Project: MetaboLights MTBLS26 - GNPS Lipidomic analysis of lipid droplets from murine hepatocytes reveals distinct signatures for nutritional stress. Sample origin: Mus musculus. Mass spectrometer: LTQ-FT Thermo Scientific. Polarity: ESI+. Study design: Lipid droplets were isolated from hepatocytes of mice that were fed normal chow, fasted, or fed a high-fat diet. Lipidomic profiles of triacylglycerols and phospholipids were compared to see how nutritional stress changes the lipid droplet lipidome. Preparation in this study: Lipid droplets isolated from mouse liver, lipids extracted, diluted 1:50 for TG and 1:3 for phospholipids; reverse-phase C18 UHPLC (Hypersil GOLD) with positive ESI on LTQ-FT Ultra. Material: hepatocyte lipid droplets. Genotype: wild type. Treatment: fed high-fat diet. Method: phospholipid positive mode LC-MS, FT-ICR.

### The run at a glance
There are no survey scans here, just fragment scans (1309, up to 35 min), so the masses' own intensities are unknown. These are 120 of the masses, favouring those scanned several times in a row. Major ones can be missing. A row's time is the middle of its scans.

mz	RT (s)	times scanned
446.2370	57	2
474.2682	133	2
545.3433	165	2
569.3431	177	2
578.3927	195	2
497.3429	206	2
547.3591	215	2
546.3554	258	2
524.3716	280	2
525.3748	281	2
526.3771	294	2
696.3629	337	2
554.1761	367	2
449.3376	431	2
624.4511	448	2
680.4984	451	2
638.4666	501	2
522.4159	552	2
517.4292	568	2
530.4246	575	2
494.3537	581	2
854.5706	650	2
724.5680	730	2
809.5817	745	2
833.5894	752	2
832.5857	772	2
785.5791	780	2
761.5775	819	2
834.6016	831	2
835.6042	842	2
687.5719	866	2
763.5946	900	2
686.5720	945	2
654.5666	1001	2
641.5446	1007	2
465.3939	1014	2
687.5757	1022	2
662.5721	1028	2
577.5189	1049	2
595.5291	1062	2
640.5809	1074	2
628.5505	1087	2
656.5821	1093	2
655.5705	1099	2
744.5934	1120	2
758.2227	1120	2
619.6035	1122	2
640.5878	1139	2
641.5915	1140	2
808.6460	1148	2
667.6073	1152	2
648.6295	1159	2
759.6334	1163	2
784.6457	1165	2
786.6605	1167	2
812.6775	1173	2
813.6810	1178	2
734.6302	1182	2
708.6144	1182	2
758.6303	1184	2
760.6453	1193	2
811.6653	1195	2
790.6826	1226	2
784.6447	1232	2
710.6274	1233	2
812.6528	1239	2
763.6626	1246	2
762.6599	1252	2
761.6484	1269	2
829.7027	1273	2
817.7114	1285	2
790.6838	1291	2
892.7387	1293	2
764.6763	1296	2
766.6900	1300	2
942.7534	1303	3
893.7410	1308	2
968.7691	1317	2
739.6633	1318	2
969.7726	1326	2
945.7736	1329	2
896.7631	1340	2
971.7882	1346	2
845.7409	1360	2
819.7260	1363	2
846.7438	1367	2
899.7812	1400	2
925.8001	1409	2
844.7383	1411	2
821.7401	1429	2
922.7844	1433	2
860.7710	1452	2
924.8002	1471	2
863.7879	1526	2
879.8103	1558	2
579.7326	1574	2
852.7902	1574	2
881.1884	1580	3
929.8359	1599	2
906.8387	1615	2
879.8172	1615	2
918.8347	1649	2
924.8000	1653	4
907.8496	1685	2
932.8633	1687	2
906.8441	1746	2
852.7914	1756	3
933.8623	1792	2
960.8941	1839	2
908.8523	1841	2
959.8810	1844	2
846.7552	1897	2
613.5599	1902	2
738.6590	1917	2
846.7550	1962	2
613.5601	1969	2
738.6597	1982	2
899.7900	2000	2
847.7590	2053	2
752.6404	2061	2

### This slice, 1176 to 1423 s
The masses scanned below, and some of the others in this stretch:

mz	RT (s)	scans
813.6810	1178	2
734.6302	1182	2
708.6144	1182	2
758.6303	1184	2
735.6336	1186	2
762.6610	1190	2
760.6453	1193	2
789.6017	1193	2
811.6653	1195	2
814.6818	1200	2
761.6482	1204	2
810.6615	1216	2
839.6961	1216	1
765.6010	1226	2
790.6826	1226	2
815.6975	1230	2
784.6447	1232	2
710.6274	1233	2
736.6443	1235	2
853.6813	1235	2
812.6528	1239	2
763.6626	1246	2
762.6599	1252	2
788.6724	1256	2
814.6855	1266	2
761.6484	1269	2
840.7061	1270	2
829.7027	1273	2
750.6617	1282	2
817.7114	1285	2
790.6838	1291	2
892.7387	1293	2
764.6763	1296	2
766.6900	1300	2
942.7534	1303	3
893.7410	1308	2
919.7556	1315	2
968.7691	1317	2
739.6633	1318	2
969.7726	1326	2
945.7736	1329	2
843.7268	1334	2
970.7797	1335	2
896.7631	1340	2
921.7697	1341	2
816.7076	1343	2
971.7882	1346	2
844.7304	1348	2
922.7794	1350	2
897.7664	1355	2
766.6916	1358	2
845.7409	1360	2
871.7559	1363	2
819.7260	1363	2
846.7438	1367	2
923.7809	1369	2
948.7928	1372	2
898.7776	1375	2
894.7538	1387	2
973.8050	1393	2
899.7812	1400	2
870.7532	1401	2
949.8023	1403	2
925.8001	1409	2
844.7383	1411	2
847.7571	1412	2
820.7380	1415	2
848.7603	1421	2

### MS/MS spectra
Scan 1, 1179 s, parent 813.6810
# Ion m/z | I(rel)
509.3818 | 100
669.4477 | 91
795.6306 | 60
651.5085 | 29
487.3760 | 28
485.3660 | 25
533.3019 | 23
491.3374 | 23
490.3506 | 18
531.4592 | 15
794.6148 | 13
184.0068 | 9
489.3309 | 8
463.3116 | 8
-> Best ion formula, uncertain: C51H90NO6+. The selected precursor is its M+1 isotope peak.

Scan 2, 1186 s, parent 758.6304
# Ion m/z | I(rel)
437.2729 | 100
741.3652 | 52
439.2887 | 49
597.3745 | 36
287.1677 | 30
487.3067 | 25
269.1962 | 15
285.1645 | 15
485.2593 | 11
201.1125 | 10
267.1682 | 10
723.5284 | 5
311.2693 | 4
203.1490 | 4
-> Best ion formula, uncertain: C47H84NO6+.
Peaks:
  m/z 201.1125 C10H17O4+
  m/z 285.1645 C22H21+

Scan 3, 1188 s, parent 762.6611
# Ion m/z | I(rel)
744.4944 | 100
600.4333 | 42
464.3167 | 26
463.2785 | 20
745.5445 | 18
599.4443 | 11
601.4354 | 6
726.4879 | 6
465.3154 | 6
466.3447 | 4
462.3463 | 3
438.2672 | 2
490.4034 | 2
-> Best ion formula, uncertain: C47H88NO6+. This scan alone may not settle the call. Some main peaks are unassigned, so the spectrum may be mixed.

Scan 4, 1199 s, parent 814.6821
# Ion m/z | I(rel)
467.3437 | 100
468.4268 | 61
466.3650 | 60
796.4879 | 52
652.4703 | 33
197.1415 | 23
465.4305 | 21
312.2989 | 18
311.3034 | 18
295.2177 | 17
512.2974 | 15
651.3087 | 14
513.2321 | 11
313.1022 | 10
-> Best ion formula, uncertain: C51H90NO6+. The selected precursor is its M+2 isotope peak.

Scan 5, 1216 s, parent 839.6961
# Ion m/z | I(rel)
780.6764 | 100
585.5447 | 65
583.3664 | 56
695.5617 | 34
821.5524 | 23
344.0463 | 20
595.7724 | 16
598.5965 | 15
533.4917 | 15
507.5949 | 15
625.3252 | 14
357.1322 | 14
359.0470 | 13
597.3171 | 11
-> Best ion formula, uncertain: C53H92NO6+. The selected precursor is its M+1 isotope peak.

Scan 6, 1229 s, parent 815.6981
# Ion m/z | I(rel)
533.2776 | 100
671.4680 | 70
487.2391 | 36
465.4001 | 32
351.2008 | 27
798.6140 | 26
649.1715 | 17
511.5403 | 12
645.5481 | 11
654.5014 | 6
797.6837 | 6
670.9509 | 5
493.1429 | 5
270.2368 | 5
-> Best ion formula, uncertain: C51H92NO6+. The selected precursor is its M+1 isotope peak.

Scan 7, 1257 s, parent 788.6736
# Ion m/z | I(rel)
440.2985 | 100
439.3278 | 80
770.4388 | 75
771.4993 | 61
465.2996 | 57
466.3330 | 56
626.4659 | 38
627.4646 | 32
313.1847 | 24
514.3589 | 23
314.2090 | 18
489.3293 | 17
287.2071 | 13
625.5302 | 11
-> Best ion formula, uncertain: C49H90NO6+. This scan alone may not settle the call.

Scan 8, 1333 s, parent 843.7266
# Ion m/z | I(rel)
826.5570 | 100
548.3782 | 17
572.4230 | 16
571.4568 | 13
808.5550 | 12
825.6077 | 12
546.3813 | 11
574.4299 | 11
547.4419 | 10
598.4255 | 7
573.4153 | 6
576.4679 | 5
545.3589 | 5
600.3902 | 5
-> Best ion formula, uncertain: C57H95O4+. Some main peaks are unassigned, so the spectrum may be mixed.

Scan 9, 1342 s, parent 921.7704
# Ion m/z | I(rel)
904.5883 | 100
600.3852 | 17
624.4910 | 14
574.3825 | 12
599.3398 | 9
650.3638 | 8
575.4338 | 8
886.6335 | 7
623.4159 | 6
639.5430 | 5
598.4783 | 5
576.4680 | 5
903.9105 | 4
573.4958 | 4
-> Best ion formula, uncertain: C59H102NO6+. The selected precursor is its M+1 isotope peak.

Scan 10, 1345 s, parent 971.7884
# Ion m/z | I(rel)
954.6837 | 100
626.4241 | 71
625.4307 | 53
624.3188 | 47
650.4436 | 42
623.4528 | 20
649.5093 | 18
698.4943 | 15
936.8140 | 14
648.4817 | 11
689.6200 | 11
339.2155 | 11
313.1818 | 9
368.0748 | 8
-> Best ion formula, uncertain: C63H104NO6+. The selected precursor is its M+1 isotope peak.

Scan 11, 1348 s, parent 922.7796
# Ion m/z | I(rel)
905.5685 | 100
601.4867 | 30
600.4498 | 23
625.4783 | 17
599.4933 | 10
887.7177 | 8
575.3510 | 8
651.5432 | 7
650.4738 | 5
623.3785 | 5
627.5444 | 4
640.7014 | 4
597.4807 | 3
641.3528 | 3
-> Best ion formula, uncertain: C59H104NO6+. Some main peaks are unassigned, so the spectrum may be mixed.

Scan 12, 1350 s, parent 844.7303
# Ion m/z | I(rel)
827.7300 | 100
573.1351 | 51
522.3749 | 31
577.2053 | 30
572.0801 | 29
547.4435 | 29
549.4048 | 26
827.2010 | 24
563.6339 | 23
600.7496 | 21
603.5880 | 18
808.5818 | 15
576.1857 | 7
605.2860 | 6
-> Best ion formula, uncertain: C53H98NO6+. This scan alone may not settle the call.

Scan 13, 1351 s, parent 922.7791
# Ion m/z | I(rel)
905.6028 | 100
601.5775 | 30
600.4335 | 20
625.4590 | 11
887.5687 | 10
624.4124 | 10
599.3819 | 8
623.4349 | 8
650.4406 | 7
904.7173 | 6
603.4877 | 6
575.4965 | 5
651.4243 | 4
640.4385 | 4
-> Best ion formula, uncertain: C59H104NO6+. This scan alone may not settle the call. Some main peaks are unassigned, so the spectrum may be mixed.

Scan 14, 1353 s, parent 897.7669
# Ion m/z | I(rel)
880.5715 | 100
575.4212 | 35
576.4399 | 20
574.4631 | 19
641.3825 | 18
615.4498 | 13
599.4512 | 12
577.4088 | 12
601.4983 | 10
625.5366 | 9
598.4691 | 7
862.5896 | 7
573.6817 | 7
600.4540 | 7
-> Best ion formula, uncertain: C57H102NO6+. The selected precursor is its M+1 isotope peak.

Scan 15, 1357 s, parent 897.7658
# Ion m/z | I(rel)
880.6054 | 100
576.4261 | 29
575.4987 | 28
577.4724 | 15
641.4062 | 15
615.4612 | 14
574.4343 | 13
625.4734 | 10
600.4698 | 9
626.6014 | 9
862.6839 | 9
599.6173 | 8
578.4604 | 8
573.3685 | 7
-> Best ion formula, uncertain: C57H102NO6+. The selected precursor is its M+1 isotope peak.

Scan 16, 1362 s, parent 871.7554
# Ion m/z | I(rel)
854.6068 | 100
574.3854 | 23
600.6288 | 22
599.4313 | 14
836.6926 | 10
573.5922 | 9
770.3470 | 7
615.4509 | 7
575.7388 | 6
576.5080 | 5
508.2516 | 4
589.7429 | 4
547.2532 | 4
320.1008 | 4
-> Best ion formula, uncertain: C55H100NO6+. The selected precursor is its M+1 isotope peak.

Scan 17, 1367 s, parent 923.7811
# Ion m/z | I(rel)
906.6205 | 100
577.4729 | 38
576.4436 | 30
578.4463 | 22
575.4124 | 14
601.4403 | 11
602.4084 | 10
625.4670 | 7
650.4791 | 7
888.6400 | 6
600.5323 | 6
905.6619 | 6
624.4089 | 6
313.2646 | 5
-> Best ion formula, uncertain: C59H104NO6+. The selected precursor is its M+1 isotope peak.

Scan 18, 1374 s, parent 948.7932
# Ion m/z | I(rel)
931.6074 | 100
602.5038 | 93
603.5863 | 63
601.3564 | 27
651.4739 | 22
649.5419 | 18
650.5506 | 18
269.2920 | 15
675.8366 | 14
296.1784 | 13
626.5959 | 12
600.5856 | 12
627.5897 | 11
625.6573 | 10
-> Best ion formula, uncertain: C61H106NO6+. This scan alone may not settle the call.
Peaks:
  m/z 603.5863 C44H75+
  m/z 649.5419 C40H73O6+
  m/z 650.5506 C43H72NO3+

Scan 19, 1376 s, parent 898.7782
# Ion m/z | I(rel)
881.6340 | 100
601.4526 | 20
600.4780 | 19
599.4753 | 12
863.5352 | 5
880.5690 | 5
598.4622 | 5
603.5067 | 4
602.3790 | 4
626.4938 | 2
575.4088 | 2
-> Best ion formula, uncertain: C57H104NO6+. This scan alone may not settle the call. Some main peaks are unassigned, so the spectrum may be mixed.

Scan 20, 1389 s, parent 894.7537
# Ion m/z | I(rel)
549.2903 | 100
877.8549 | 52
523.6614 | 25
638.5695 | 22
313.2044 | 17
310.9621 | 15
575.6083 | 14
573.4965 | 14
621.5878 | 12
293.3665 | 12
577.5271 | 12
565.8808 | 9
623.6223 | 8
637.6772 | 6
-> Best ion formula, uncertain: C57H100NO6+. Some main peaks are unassigned, so the spectrum may be mixed.

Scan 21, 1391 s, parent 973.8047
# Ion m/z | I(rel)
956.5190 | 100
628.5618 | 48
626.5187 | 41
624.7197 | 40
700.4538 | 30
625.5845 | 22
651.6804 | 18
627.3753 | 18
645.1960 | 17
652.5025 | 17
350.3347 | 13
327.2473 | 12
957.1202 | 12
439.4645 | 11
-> Best ion formula, uncertain: C63H106NO6+. The selected precursor is its M+1 isotope peak.

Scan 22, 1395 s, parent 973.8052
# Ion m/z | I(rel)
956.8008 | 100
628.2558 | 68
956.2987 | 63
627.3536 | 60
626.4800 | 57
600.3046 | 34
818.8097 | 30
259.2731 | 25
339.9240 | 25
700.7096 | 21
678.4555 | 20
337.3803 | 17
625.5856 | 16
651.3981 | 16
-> Best ion formula, uncertain: C63H106NO6+. The selected precursor is its M+1 isotope peak.

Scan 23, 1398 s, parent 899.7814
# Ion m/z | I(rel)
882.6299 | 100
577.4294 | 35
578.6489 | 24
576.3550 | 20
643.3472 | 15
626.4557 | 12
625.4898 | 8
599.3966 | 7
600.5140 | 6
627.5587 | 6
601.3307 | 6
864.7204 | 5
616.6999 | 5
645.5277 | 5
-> Best ion formula, uncertain: C56H103N2O6+. Another ion of the same compound would help confirm this. Some main peaks are unassigned, so the spectrum may be mixed.

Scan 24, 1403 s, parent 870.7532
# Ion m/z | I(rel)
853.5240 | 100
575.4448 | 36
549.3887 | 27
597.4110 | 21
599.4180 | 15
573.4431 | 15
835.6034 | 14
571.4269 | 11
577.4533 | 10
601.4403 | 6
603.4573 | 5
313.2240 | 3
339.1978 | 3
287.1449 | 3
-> Best ion formula, uncertain: C55H100NO6+. Some main peaks are unassigned, so the spectrum may be mixed.

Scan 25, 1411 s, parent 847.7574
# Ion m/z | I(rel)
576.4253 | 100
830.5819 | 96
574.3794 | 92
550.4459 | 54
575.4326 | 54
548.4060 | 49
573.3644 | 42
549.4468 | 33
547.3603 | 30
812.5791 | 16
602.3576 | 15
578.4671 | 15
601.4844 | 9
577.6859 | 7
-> Best ion formula, uncertain: C53H100NO6+. The selected precursor is its M+1 isotope peak.

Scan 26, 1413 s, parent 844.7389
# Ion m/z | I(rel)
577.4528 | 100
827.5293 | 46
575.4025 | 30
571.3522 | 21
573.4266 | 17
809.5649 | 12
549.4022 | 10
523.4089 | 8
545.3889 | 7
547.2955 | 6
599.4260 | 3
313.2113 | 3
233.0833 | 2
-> Best ion formula, uncertain: C51H99NNaO6+. Another ion of the same compound would help confirm this. Some main peaks are unassigned, so the spectrum may be mixed.

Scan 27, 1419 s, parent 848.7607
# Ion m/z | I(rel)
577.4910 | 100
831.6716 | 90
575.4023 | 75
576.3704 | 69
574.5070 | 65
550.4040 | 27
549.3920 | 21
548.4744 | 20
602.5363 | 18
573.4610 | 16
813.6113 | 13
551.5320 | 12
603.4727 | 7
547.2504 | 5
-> Best ion formula, uncertain: C53H100NO6+. The selected precursor is its M+2 isotope peak.

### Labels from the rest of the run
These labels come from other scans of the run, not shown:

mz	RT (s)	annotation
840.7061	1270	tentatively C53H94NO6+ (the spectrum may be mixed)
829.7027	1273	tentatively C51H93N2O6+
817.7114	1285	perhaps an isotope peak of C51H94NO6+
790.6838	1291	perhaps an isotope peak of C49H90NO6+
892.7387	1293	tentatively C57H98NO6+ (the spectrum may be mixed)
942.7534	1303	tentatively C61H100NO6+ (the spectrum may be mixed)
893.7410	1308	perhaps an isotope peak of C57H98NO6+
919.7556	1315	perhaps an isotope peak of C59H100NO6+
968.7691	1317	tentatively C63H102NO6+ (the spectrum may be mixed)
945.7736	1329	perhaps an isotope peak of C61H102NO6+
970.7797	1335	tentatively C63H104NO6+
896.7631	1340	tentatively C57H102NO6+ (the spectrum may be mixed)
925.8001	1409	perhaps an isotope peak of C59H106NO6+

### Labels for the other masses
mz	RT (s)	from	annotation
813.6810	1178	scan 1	perhaps an isotope peak of C51H90NO6+
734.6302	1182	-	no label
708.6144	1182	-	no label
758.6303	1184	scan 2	tentatively C47H84NO6+
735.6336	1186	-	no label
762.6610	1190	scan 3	tentatively C47H88NO6+ (the spectrum may be mixed)
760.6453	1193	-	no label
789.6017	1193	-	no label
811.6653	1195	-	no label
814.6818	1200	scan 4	perhaps an isotope peak of C51H90NO6+
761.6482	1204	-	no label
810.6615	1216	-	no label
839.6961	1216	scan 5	perhaps an isotope peak of C53H92NO6+
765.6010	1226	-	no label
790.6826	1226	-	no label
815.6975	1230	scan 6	perhaps an isotope peak of C51H92NO6+
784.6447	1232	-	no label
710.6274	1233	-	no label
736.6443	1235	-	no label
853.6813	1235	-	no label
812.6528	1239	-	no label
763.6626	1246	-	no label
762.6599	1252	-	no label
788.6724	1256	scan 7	tentatively C49H90NO6+
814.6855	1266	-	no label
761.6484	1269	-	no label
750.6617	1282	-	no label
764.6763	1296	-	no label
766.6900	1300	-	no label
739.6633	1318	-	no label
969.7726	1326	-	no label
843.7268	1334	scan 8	tentatively C57H95O4+ (the spectrum may be mixed)
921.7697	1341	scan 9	perhaps an isotope peak of C59H102NO6+
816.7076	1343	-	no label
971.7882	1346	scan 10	perhaps an isotope peak of C63H104NO6+
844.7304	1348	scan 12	tentatively C53H98NO6+
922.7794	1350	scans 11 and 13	tentatively C59H104NO6+ (the spectrum may be mixed)
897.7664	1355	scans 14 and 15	perhaps an isotope peak of C57H102NO6+
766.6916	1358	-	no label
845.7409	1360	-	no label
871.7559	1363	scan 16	perhaps an isotope peak of C55H100NO6+
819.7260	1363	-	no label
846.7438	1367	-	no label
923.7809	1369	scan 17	perhaps an isotope peak of C59H104NO6+
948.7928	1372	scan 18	tentatively C61H106NO6+
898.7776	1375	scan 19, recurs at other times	tentatively C57H104NO6+ (the spectrum may be mixed) (perhaps background, or a peak's tail)
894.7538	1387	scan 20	tentatively C57H100NO6+ (the spectrum may be mixed)
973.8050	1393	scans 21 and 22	perhaps an isotope peak of C63H106NO6+
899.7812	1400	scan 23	tentatively C56H103N2O6+ (the spectrum may be mixed)
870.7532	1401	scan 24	tentatively C55H100NO6+ (the spectrum may be mixed)
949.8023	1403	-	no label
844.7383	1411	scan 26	tentatively C51H99NNaO6+ (the spectrum may be mixed)
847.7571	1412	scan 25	perhaps an isotope peak of C53H100NO6+
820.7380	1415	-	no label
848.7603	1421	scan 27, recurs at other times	perhaps an isotope peak of C53H100NO6+ (perhaps background, or a peak's tail)